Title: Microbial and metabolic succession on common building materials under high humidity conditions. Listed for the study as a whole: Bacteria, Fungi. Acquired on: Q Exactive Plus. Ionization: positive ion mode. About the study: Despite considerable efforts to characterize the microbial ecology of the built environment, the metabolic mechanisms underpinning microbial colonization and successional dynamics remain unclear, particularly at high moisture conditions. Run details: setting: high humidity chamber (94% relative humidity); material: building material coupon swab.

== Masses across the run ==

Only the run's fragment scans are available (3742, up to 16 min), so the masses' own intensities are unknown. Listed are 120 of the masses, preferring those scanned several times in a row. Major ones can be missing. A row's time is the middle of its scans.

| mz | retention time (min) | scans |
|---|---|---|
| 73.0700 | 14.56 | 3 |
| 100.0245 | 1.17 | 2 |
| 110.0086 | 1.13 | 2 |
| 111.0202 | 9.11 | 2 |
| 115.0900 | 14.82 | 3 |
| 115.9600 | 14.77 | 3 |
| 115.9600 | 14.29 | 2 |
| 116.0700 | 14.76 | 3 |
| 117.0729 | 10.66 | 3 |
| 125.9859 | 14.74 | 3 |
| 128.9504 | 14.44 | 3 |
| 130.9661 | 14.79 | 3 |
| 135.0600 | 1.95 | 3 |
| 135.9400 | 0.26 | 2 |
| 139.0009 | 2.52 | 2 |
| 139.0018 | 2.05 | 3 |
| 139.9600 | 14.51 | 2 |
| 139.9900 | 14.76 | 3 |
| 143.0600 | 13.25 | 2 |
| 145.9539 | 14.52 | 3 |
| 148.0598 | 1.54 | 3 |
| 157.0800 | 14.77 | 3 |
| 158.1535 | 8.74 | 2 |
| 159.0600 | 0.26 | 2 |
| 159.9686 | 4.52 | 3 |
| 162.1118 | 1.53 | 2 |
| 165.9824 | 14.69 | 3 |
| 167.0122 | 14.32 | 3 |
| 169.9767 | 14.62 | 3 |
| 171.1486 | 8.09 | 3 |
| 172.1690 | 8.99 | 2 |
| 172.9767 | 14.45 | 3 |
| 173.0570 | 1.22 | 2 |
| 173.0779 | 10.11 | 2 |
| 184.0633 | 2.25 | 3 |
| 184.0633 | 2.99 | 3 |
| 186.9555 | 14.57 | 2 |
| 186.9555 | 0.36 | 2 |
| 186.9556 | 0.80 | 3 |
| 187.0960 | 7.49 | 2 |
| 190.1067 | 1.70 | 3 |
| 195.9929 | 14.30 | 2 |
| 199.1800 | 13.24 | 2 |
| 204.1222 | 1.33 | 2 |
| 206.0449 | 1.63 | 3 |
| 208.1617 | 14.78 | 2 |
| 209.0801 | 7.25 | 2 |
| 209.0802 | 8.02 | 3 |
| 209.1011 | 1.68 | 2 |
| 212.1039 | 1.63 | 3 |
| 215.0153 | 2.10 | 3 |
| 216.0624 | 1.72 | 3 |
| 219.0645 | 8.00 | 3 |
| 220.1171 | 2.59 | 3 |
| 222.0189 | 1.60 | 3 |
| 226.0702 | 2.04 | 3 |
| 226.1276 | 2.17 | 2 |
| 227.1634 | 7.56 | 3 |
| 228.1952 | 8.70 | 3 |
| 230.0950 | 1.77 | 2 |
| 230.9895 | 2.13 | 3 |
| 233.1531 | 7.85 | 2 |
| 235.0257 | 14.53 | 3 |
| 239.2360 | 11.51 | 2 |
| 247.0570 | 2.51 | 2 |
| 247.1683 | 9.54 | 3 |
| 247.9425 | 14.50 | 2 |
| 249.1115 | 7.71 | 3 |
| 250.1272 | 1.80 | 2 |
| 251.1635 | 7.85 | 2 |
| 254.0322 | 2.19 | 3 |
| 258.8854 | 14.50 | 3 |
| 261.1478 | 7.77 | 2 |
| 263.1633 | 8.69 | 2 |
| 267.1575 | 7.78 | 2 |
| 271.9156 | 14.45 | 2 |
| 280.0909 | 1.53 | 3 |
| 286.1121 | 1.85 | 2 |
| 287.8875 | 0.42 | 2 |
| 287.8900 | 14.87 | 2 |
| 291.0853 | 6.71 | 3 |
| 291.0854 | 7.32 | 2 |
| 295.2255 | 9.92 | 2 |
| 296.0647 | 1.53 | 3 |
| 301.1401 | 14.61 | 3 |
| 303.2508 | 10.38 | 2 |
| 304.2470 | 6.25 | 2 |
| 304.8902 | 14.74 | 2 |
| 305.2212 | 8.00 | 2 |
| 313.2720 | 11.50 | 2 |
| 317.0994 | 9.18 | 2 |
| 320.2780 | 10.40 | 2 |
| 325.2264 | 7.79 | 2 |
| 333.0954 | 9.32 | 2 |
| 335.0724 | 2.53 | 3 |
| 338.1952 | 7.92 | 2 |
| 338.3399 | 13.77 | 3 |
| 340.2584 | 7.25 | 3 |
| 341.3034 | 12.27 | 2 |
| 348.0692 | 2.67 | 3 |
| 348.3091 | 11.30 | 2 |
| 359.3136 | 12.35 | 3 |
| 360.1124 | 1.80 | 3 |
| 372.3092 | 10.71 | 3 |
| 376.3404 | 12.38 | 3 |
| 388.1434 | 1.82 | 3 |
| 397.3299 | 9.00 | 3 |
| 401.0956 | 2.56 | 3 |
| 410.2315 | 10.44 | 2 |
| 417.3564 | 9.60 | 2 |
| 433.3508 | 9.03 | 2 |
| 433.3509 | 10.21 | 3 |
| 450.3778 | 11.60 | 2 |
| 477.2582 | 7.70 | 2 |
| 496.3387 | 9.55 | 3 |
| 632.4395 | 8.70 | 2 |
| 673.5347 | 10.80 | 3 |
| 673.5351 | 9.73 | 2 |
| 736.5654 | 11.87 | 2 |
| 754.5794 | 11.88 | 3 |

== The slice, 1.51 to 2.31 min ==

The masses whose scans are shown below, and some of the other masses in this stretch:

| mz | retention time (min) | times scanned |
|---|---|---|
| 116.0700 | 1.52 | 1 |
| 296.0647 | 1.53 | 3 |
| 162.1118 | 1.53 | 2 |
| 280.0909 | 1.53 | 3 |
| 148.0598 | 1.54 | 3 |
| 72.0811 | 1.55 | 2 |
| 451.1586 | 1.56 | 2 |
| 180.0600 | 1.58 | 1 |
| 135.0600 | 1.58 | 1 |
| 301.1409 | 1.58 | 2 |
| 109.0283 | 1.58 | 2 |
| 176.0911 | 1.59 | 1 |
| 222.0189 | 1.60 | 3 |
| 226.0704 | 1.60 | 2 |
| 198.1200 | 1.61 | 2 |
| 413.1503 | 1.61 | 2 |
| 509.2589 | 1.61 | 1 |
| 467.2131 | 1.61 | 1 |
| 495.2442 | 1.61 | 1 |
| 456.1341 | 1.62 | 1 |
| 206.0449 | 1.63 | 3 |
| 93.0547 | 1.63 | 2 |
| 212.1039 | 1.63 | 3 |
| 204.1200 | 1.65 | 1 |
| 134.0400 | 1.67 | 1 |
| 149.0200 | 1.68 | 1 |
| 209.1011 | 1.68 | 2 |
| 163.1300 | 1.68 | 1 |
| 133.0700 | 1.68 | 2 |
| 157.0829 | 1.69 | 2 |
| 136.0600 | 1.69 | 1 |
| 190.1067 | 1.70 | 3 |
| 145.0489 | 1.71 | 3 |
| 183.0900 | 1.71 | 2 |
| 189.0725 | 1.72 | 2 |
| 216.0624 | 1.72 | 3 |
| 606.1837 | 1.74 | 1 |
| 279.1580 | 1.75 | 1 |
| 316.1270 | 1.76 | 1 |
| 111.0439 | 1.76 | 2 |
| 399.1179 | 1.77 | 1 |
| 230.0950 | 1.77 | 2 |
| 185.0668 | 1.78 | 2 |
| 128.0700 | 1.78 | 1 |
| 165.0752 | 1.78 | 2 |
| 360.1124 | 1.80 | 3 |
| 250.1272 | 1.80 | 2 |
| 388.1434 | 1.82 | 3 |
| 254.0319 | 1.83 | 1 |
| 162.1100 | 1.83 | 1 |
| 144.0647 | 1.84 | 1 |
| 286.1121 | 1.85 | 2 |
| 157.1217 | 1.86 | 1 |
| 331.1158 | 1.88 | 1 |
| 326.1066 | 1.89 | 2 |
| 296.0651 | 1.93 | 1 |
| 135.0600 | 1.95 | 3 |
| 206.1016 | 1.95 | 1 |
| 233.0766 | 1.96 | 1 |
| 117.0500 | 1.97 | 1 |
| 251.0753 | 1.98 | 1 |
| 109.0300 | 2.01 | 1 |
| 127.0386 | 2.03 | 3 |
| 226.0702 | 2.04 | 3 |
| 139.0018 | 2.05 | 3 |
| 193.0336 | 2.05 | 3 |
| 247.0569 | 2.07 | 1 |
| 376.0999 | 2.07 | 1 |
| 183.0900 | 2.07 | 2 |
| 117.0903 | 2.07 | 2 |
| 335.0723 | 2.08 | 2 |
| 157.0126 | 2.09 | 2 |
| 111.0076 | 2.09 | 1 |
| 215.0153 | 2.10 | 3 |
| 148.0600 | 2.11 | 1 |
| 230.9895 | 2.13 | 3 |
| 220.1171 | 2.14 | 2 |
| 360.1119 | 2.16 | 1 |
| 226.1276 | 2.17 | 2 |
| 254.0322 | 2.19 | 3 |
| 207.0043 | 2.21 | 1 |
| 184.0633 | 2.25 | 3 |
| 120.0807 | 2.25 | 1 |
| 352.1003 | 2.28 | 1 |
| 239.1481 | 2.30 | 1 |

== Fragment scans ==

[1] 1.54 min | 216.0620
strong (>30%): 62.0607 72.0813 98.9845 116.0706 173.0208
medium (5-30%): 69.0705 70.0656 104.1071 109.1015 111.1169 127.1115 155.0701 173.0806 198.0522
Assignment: Likely glycerol-3-phosphoethanolamine, NCCOP(=O)(O)OCC(O)CO (C5H14NO6P, [M+H]+). Estimated probability 0.83.
Chance of each structure for C5H14NO6P [M+H]+: glycerol-3-phosphoethanolamine, NCCOP(=O)(O)OCC(O)CO: 0.83 | something else: 0.17
Peaks: 198.0522 C5H13NO5P+ (loss of H2O) | 173.0208 C3H10O6P+ (loss of C2H5N) | 116.0706 C5H10NO2+ | 104.1071 C5H14NO+ | 98.9845 H4O4P+ | 72.0813 C4H10N+ | 70.0656 C4H8N+ | 69.0705 C5H9+ | 62.0607 C2H8NO+

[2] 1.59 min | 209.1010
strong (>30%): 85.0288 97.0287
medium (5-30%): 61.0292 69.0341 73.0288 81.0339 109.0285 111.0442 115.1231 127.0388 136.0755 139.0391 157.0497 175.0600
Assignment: Likely formula C8H16O6 ([M+H]+, ion C8H17O6+). Estimated probability 0.95.
Chance of each structure for C8H16O6 [M+H]+: Eleutheroside C, CCOC1OC(CO)C(O)C(O)C1O: 0.35 | something else: 0.65
Peaks: 175.0600 C7H11O5+ | 157.0497 C7H9O4+ | 139.0391 C7H7O3+ | 127.0388 C6H7O3+ | 111.0442 C6H7O2+ | 109.0285 C6H5O2+ | 97.0287 C5H5O2+ | 85.0288 C4H5O2+ | 81.0339 C5H5O+ | 73.0288 C3H5O2+ | 69.0341 C4H5O+ | 61.0292 C2H5O2+

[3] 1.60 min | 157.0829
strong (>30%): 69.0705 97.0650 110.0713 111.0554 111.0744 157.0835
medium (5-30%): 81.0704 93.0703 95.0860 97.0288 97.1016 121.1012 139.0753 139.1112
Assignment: Best ion formula, uncertain: C6H14NaO3+. A better scan would help confirm this.

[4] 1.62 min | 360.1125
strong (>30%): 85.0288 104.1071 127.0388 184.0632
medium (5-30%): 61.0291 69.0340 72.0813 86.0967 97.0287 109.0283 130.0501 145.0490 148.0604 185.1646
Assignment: Best ion formula, uncertain: C11H22NO12+. Estimated probability 0.83.
Peaks: 145.0490 C6H9O4+ | 127.0388 C6H7O3+ | 109.0283 C6H5O2+ | 97.0287 C5H5O2+ | 85.0288 C4H5O2+ | 69.0340 C4H5O+ | 61.0291 C2H5O2+

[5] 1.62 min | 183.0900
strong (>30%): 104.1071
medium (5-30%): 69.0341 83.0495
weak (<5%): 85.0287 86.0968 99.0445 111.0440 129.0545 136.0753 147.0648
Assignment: Low-mass fragments fit 104.1071 C5H14NO+.

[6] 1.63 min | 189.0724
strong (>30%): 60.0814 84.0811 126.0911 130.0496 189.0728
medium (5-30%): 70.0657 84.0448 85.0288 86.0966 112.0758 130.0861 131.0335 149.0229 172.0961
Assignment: Low-mass fragments fit 130.0496 C5H8NO3+.

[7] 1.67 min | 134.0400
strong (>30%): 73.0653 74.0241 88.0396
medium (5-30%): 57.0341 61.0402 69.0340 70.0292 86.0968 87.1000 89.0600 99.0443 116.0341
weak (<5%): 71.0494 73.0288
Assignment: Low-mass fragments fit 89.0600 C4H9O2+, 73.0653 C4H9O+, 70.0292 C3H4NO+, 57.0341 C3H5O+.

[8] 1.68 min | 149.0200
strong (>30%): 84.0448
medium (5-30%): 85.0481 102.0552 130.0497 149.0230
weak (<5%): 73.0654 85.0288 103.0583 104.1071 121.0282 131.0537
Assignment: Composition C6H6NaO3+; not identified further. Another ion of the same compound would help confirm this. Some main peaks are unassigned, so the spectrum may be mixed.

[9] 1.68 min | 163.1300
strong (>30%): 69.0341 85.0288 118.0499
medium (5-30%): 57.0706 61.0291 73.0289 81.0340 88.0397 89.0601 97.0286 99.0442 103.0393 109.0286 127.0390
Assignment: Low-mass fragments fit 89.0601 C4H9O2+.

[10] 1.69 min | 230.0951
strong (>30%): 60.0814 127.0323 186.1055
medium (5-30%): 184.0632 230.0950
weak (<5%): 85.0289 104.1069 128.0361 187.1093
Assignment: Composition C9H16N3O2S+; not identified further. Estimated probability 1.00.
Peaks: 230.0950 C9H16N3O2S+ (precursor) | 186.1055 C8H16N3S+ (loss of CO2) | 127.0323 C5H7N2S+ | 60.0814 C3H10N+

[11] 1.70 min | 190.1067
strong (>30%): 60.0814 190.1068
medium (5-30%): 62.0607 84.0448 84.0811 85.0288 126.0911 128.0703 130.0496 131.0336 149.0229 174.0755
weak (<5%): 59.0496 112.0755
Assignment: Composition C8H16NO4+; not identified further. Estimated probability 0.99.
Peaks: 190.1068 C8H16NO4+ (precursor) | 174.0755 C7H12NO4+ (loss of CH4) | 131.0336 C5H7O4+ (loss of C3H9N) | 130.0496 C5H8NO3+ (loss of C3H8O) | 128.0703 C6H10NO2+ (loss of C2H6O2) | 126.0911 C7H12NO+ (loss of CH2O2 + H2O) | 112.0755 C6H10NO+ (loss of C2H6O3) | 85.0288 C4H5O2+ | 84.0811 C5H10N+ | 84.0448 C4H6NO+ | 62.0607 C2H8NO+ | 60.0814 C3H10N+ | 59.0496 C3H7O+

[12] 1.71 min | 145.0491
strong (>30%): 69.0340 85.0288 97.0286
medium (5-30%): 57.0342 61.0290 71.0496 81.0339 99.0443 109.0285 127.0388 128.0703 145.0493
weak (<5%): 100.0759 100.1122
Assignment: Composition C6H9O4+; not identified further. Estimated probability 1.00.
Peaks: 145.0493 C6H9O4+ (precursor) | 127.0388 C6H7O3+ (loss of H2O) | 109.0285 C6H5O2+ (loss of 2 H2O) | 99.0443 C5H7O2+ (loss of CH2O2) | 97.0286 C5H5O2+ (loss of CH4O2) | 85.0288 C4H5O2+ (loss of C2H4O2) | 81.0339 C5H5O+ (loss of CH2O2 + H2O) | 71.0496 C4H7O+ (loss of C2H2O3) | 69.0340 C4H5O+ (loss of C2H4O3) | 61.0290 C2H5O2+ (loss of C4H4O2) | 57.0342 C3H5O+ (loss of C3H4O3)

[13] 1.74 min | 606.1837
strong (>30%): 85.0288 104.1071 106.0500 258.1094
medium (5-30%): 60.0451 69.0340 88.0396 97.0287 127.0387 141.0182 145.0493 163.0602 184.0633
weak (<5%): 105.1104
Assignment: Composition C21H36NO19+; not identified further. Estimated probability 1.00.
Peaks: 258.1094 C12H18O6+• | 163.0602 C6H11O5+ | 145.0493 C6H9O4+ | 141.0182 C6H5O4+ | 127.0387 C6H7O3+ | 106.0500 C3H8NO3+ | 104.1071 C5H14NO+ | 97.0287 C5H5O2+ | 88.0396 C3H6NO2+ | 85.0288 C4H5O2+ | 69.0340 C4H5O+ | 60.0451 C2H6NO+

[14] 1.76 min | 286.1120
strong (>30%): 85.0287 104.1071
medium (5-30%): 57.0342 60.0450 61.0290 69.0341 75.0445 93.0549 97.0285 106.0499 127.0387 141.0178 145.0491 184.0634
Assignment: Best ion formula, uncertain: C9H20NO9+. A better scan would help confirm this. Estimated probability 0.79.
Peaks: 145.0491 C6H9O4+ | 141.0178 C6H5O4+ | 127.0387 C6H7O3+ | 97.0285 C5H5O2+ | 93.0549 C3H9O3+ | 85.0287 C4H5O2+ | 75.0445 C3H7O2+ | 69.0341 C4H5O+ | 61.0290 C2H5O2+ | 57.0342 C3H5O+

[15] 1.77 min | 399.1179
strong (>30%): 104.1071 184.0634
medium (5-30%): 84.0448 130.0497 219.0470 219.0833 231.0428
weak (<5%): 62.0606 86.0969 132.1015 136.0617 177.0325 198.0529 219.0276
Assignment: Low-mass fragments fit 130.0497 C5H8NO3+, 104.1071 C5H14NO+, 84.0448 C4H6NO+. Tentative formulas, best first: C15H24N2NaO7S+, score 0.09.

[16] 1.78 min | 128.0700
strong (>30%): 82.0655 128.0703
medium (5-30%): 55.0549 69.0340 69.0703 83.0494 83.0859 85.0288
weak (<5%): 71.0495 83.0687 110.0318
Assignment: Composition C6H10NO2+; not identified further. Estimated probability 1.00.
Peaks: 128.0703 C6H10NO2+ (precursor) | 85.0288 C4H5O2+ (loss of C2H5N) | 83.0494 C5H7O+ (loss of CH3NO) | 82.0655 C5H8N+ (loss of CH2O2) | 71.0495 C4H7O+ (loss of C2H3NO) | 69.0703 C5H9+ (loss of CHNO2) | 69.0340 C4H5O+ (loss of C2H5NO) | 55.0549 C4H7+ (loss of C2H3NO2)

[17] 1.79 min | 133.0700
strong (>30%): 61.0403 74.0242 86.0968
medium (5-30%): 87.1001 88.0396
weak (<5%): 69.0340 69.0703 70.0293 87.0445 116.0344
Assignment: No annotation.

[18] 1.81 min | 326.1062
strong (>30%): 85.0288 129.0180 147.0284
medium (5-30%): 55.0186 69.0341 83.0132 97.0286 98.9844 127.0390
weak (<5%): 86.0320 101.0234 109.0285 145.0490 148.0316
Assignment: Likely formula C11H16O10 ([M+NH4]+, ion C11H20NO10+). Estimated probability 0.97.
Peaks: 147.0284 C5H7O5+ | 129.0180 C5H5O4+ | 127.0390 C6H7O3+ | 97.0286 C5H5O2+ | 85.0288 C4H5O2+ | 83.0132 C4H3O2+ | 69.0341 C4H5O+ | 55.0186 C3H3O+

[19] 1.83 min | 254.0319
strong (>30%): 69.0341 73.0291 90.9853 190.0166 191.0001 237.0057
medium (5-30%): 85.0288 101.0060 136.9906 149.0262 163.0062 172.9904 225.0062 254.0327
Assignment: Likely formula C7H11NO7S ([M+H]+, ion C7H12NO7S+). Estimated probability 0.94.
Chance of each structure for C7H11NO7S [M+H]+: NC(CSC(C(=O)O)C(O)C(=O)O)C(=O)O (in silico): 0.18 | something else: 0.82
Peaks: 254.0327 C7H12NO7S+ (precursor) | 237.0057 C7H9O7S+ (loss of NH3) | 225.0062 C6H9O7S+ (loss of CH3N) | 191.0001 C6H7O5S+ (loss of CH5NO2) | 190.0166 C6H8NO4S+ (loss of CH2O2 + H2O) | 172.9904 C6H5O4S+ | 163.0062 C5H7O4S+ (loss of C2H5NO3) | 149.0262 C5H9O3S+ | 136.9906 C3H5O4S+ | 101.0060 C4H5OS+ | 90.9853 C2H3O2S+ | 85.0288 C4H5O2+ | 73.0291 C3H5O2+ | 69.0341 C4H5O+

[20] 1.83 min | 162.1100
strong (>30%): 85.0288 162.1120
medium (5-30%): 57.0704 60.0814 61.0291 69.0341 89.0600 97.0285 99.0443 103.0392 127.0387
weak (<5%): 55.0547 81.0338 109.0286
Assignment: Composition C7H16NO3+; not identified further. Estimated probability 0.92.
Peaks: 162.1120 C7H16NO3+ (precursor) | 103.0392 C4H7O3+ (loss of C3H9N) | 99.0443 C5H7O2+ | 89.0600 C4H9O2+ (loss of C3H7NO) | 85.0288 C4H5O2+ | 81.0338 C5H5O+ | 69.0341 C4H5O+ | 61.0291 C2H5O2+ | 60.0814 C3H10N+ | 57.0704 C4H9+ | 55.0547 C4H7+

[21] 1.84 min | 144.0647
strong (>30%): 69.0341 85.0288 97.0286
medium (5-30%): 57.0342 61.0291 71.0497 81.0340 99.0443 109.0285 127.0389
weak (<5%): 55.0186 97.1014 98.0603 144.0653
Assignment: Composition C6H10NO3+; not identified further. May be an in-source fragment. Estimated probability 0.99.
Peaks: 144.0653 C6H10NO3+ (precursor) | 127.0389 C6H7O3+ (loss of NH3) | 109.0285 C6H5O2+ (loss of H2O + NH3) | 99.0443 C5H7O2+ (loss of CH3NO) | 97.0286 C5H5O2+ (loss of CH5NO) | 85.0288 C4H5O2+ (loss of C2H5NO) | 81.0340 C5H5O+ (loss of CH5NO2) | 71.0497 C4H7O+ (loss of C2H3NO2) | 69.0341 C4H5O+ (loss of C2H5NO2) | 61.0291 C2H5O2+ (loss of C4H5NO) | 57.0342 C3H5O+ (loss of C3H5NO2)

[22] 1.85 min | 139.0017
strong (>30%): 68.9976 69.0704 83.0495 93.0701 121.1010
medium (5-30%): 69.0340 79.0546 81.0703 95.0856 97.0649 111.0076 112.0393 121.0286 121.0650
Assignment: Best ion formula, uncertain: C6H3O4+. This spectrum alone may not be enough to confirm it. Some main peaks are unassigned, so the spectrum may be mixed.

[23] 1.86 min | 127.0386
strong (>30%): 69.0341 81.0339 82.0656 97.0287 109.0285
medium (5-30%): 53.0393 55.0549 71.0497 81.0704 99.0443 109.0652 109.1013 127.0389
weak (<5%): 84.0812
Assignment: Composition C6H7O3+; not identified further. Estimated probability 0.98.
Peaks: 127.0389 C6H7O3+ (precursor) | 109.0285 C6H5O2+ (loss of H2O) | 99.0443 C5H7O2+ (loss of CO) | 97.0287 C5H5O2+ (loss of CH2O) | 81.0339 C5H5O+ (loss of CH2O2) | 71.0497 C4H7O+ (loss of C2O2) | 69.0341 C4H5O+ (loss of C2H2O2) | 55.0549 C4H7+ (loss of C2O3) | 53.0393 C4H5+ (loss of C2H2O3)

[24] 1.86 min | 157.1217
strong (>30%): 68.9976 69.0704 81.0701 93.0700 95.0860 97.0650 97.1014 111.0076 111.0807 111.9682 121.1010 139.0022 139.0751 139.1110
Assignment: Likely formula C9H16O2 ([M+H]+, ion C9H17O2+). Estimated probability 0.98.
Chance of each structure for C9H16O2 [M+H]+: Allyl hexanoate, C=CCOC(=O)CCCCC: 0.05 | Hept-trans-2-en-1-yl acetate, CCCCC=CCOC(C)=O: 0.05 | hex-2-en-1-yl propanoate, CCCC=CCOC(=O)CC: 0.05 | something else: 0.85
Peaks: 139.1110 C9H15O+ (loss of H2O) | 121.1010 C9H13+ (loss of 2 H2O) | 111.0807 C7H11O+ (loss of C2H6O) | 97.1014 C7H13+ (loss of C2H4O2) | 97.0650 C6H9O+ (loss of C3H8O) | 95.0860 C7H11+ (loss of C2H6O2) | 93.0700 C7H9+ | 81.0701 C6H9+ (loss of C3H8O2) | 69.0704 C5H9+ (loss of C4H8O2)

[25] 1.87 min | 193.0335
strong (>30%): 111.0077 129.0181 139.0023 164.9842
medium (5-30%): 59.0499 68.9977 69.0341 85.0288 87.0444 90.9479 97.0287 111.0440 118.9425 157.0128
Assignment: Likely formula C6H8O7 ([M+H]+, ion C6H9O7+). Estimated probability 0.99.
Chance of each structure for C6H8O7 [M+H]+: Citric acid, O=C(O)CC(O)(CC(=O)O)C(=O)O: 0.17 | 2,3,4,5-tetrahydroxy-6-oxohex-2-enoic acid, O=CC(O)C(O)C(O)=C(O)C(=O)O: 0.05 | 4,5-dehydro-glucuronic acid, O=C(O)C1=C(O)C(O)C(O)C(O)O1: 0.04 | something else: 0.74
Peaks: 157.0128 C6H5O5+ (loss of 2 H2O) | 129.0181 C5H5O4+ (loss of CH2O2 + H2O) | 111.0077 C5H3O3+ | 97.0287 C5H5O2+ (loss of CH4O5) | 87.0444 C4H7O2+ | 85.0288 C4H5O2+ | 69.0341 C4H5O+ | 68.9977 C3HO2+ | 59.0499 C3H7O+

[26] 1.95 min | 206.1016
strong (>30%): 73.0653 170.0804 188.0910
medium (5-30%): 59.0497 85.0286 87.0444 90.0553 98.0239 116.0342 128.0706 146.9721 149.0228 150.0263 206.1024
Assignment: Likely formula C8H15NO5 ([M+H]+, ion C8H16NO5+). Estimated probability 0.92.
Peaks: 206.1024 C8H16NO5+ (precursor) | 188.0910 C8H14NO4+ (loss of H2O) | 170.0804 C8H12NO3+ (loss of 2 H2O) | 128.0706 C6H10NO2+ (loss of C2H6O3) | 116.0342 C4H6NO3+ (loss of C4H10O2) | 98.0239 C4H4NO2+ | 90.0553 C3H8NO2+ | 87.0444 C4H7O2+ | 85.0286 C4H5O2+ | 73.0653 C4H9O+ | 59.0497 C3H7O+

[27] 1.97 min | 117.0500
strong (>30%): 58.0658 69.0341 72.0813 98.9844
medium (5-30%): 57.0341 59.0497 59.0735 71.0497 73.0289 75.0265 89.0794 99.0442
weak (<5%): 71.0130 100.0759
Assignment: Low-mass fragments fit 58.0658 C3H8N+.

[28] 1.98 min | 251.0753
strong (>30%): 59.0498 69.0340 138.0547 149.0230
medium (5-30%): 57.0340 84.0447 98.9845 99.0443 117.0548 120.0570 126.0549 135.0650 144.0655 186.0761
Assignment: Low-mass fragments fit 144.0655 C6H10NO3+, 117.0548 C5H9O3+, 99.0443 C5H7O2+, 84.0447 C4H6NO+, 69.0340 C4H5O+, 59.0498 C3H7O+, 57.0340 C3H5O+.

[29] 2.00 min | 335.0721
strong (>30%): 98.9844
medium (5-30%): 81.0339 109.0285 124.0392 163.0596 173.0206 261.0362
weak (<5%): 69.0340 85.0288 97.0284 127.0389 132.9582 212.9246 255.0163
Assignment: Likely formula C9H19O11P ([M+H]+, ion C9H20O11P+). Estimated probability 0.99.
Chance of each structure for C9H19O11P [M+H]+: Glycerylphosphoinositol, O=P(O)(OCC(O)CO)OC1C(O)C(O)C(O)C(O)C1O: 0.39 | O=P(O)(OCC(O)CO)OC1OC(CO)C(O)C(O)C1O: 0.04 | O=P(O)(OC(CO)CO)OC1C(O)C(O)C(O)C(O)C1O (in silico): 0.03 | something else: 0.54
Peaks: 261.0362 C6H14O9P+ (loss of C3H6O2) | 173.0206 C3H10O6P+ | 163.0596 C6H11O5+ | 109.0285 C6H5O2+ | 98.9844 H4O4P+ | 97.0284 C5H5O2+ | 81.0339 C5H5O+

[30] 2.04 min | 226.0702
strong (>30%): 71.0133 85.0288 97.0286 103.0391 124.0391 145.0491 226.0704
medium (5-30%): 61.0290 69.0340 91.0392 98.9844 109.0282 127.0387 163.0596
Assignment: Composition C10H12NO5+; not identified further. Estimated probability 0.98.
Peaks: 226.0704 C10H12NO5+ (precursor) | 145.0491 C6H9O4+ (loss of C4H3NO) | 127.0387 C6H7O3+ (loss of C4H5NO2) | 124.0391 C6H6NO2+ | 109.0282 C6H5O2+ | 103.0391 C4H7O3+ | 97.0286 C5H5O2+ | 91.0392 C3H7O3+ | 85.0288 C4H5O2+ | 71.0133 C3H3O2+ | 69.0340 C4H5O+ | 61.0290 C2H5O2+

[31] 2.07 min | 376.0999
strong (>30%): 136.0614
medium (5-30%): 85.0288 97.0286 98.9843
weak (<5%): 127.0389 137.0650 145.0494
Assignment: Likely formula C12H18N5O7P ([M+H]+, ion C12H19N5O7P+). Estimated probability 0.96.
Peaks: 136.0614 C5H6N5+ | 127.0389 C6H7O3+ | 98.9843 H4O4P+ | 97.0286 C5H5O2+ | 85.0288 C4H5O2+

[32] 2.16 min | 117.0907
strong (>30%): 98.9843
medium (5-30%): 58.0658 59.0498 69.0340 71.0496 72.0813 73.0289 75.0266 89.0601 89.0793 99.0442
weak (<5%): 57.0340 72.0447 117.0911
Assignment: Likely formula C6H12O2 ([M+H]+, ion C6H13O2+). Some main peaks are unassigned, so the spectrum may be mixed.

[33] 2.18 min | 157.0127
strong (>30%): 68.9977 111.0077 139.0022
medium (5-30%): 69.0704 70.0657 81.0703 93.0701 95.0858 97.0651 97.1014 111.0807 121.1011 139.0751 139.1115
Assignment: Neutral losses: H2O to 139.0022, CH2O2 to 111.0077. Low-mass fragments fit 111.0077 C5H3O3+.

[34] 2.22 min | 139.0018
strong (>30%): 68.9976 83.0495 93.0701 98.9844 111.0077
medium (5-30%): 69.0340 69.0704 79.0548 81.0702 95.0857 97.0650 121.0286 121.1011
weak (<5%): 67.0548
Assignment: Composition C6H3O4+; not identified further. A better scan would help confirm this. Some main peaks are unassigned, so the spectrum may be mixed.

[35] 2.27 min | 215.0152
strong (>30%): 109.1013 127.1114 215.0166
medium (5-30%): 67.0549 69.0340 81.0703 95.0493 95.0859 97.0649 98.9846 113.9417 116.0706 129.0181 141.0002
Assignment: Best ion formula, uncertain: C6H8NaO7+. Another ion of the same compound would help confirm this. Some main peaks are unassigned, so the spectrum may be mixed.

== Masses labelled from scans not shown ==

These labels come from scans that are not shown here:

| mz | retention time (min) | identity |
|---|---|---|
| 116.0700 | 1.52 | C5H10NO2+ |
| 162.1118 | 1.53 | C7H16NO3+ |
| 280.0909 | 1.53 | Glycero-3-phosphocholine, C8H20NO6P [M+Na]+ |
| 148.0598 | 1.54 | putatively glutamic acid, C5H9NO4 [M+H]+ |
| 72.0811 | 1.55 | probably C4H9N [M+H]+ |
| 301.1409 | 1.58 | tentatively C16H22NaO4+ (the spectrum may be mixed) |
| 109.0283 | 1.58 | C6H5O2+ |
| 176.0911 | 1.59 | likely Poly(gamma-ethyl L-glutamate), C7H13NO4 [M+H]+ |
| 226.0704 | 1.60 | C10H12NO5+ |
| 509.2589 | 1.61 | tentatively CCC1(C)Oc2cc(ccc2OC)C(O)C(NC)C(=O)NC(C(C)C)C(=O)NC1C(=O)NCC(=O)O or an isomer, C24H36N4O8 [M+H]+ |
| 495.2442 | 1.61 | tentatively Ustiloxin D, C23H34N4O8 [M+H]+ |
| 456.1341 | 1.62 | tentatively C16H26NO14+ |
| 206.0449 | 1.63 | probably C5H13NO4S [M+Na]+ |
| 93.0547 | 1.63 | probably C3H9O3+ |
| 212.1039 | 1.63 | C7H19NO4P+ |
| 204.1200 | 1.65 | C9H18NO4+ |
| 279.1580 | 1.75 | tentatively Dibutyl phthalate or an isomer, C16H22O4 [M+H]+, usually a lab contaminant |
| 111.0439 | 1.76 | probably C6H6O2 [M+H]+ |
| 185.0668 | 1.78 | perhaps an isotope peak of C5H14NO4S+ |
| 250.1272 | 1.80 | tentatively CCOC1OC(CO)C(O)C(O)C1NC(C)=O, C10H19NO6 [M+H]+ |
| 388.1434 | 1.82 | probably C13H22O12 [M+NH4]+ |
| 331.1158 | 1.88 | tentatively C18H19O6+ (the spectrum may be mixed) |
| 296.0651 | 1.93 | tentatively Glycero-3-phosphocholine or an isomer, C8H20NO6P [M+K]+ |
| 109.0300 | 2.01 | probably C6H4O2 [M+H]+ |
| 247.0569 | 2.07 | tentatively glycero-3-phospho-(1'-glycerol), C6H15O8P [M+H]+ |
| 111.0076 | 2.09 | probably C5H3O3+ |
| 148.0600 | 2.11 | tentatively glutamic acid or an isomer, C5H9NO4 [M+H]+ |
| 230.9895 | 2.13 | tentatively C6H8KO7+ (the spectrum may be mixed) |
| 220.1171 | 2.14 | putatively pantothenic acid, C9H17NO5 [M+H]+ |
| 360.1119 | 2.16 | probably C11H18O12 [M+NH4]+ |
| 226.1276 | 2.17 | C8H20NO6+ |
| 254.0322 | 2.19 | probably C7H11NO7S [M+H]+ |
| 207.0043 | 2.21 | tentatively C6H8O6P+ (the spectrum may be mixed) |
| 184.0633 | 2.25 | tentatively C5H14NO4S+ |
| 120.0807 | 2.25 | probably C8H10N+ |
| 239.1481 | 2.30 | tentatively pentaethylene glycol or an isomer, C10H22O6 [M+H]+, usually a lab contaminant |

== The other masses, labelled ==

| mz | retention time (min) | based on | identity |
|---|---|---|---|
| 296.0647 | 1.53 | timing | probably [M+K]+ of the molecule that gives 280.0909 (Glycero-3-phosphocholine) |
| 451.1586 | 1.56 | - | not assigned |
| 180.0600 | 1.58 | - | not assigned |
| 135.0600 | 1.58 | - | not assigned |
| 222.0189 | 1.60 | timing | probably [M+K]+ of the molecule that gives 206.0449 (C5H13NO4S) |
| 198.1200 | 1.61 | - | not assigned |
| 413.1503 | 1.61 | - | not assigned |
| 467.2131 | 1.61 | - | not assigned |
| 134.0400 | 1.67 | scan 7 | not assigned |
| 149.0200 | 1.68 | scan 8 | probably C6H6NaO3+ (the spectrum may be mixed) |
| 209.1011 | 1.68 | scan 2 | probably C8H16O6 [M+H]+ |
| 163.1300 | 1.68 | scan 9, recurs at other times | not assigned (perhaps background, or a peak's tail) |
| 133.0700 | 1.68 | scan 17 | not assigned |
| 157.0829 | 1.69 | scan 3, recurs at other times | tentatively C6H14NaO3+ (perhaps background, or a peak's tail) |
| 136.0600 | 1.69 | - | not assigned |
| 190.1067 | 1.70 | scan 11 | C8H16NO4+ |
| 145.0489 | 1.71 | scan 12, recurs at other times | C6H9O4+ (perhaps background, or a peak's tail) |
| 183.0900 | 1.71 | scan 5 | not assigned |
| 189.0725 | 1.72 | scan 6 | not assigned |
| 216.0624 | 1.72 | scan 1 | likely glycerol-3-phosphoethanolamine, C5H14NO6P [M+H]+ |
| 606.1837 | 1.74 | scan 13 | C21H36NO19+ |
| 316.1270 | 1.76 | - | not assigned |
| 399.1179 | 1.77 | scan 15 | not assigned |
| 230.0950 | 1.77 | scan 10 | C9H16N3O2S+ |
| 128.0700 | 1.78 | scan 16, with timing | probably [M+NH4]+ of the molecule that gives 111.0439 (C6H6O2) |
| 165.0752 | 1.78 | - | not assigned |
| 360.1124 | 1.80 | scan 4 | tentatively C11H22NO12+ |
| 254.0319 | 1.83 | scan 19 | probably C7H11NO7S [M+H]+ |
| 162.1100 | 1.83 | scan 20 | C7H16NO3+ |
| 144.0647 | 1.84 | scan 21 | C6H10NO3+ |
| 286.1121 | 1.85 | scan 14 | tentatively C9H20NO9+ |
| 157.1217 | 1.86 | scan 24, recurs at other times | probably C9H16O2 [M+H]+ (perhaps background, or a peak's tail) |
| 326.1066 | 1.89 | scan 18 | probably C11H16O10 [M+NH4]+ |
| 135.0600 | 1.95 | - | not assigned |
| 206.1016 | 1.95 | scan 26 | probably C8H15NO5 [M+H]+ |
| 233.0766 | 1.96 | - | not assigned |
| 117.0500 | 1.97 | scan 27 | not assigned |
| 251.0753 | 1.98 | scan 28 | not assigned |
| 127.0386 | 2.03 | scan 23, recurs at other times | C6H7O3+ (perhaps background, or a peak's tail) |
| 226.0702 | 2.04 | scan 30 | C10H12NO5+ |
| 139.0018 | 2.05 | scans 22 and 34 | tentatively C6H3O4+ (the spectrum may be mixed) |
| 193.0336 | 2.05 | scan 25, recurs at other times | probably C6H8O7 [M+H]+ (perhaps background, or a peak's tail) |
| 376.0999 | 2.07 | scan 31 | probably C12H18N5O7P [M+H]+ |
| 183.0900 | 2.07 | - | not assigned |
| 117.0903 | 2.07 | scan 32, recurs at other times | probably C6H12O2 [M+H]+ (the spectrum may be mixed) (perhaps background, or a peak's tail) |
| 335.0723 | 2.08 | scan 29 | probably C9H19O11P [M+H]+ |
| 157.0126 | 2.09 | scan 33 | not assigned |
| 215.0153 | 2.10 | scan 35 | tentatively C6H8NaO7+ (the spectrum may be mixed) |
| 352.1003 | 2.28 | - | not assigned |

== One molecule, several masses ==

- At 1.53 min, 2 masses probably come from one molecule, Glycero-3-phosphocholine (C8H20NO6P): 280.0909 [M+Na]+ and 296.0647 [M+K]+.
- At 1.63 min, 2 masses probably come from one molecule, C5H13NO4S: 206.0449 [M+Na]+ and 222.0189 [M+K]+.
- At 1.76 min, 2 masses probably come from one molecule, C6H6O2: 111.0439 [M+H]+ and 128.0700 [M+NH4]+.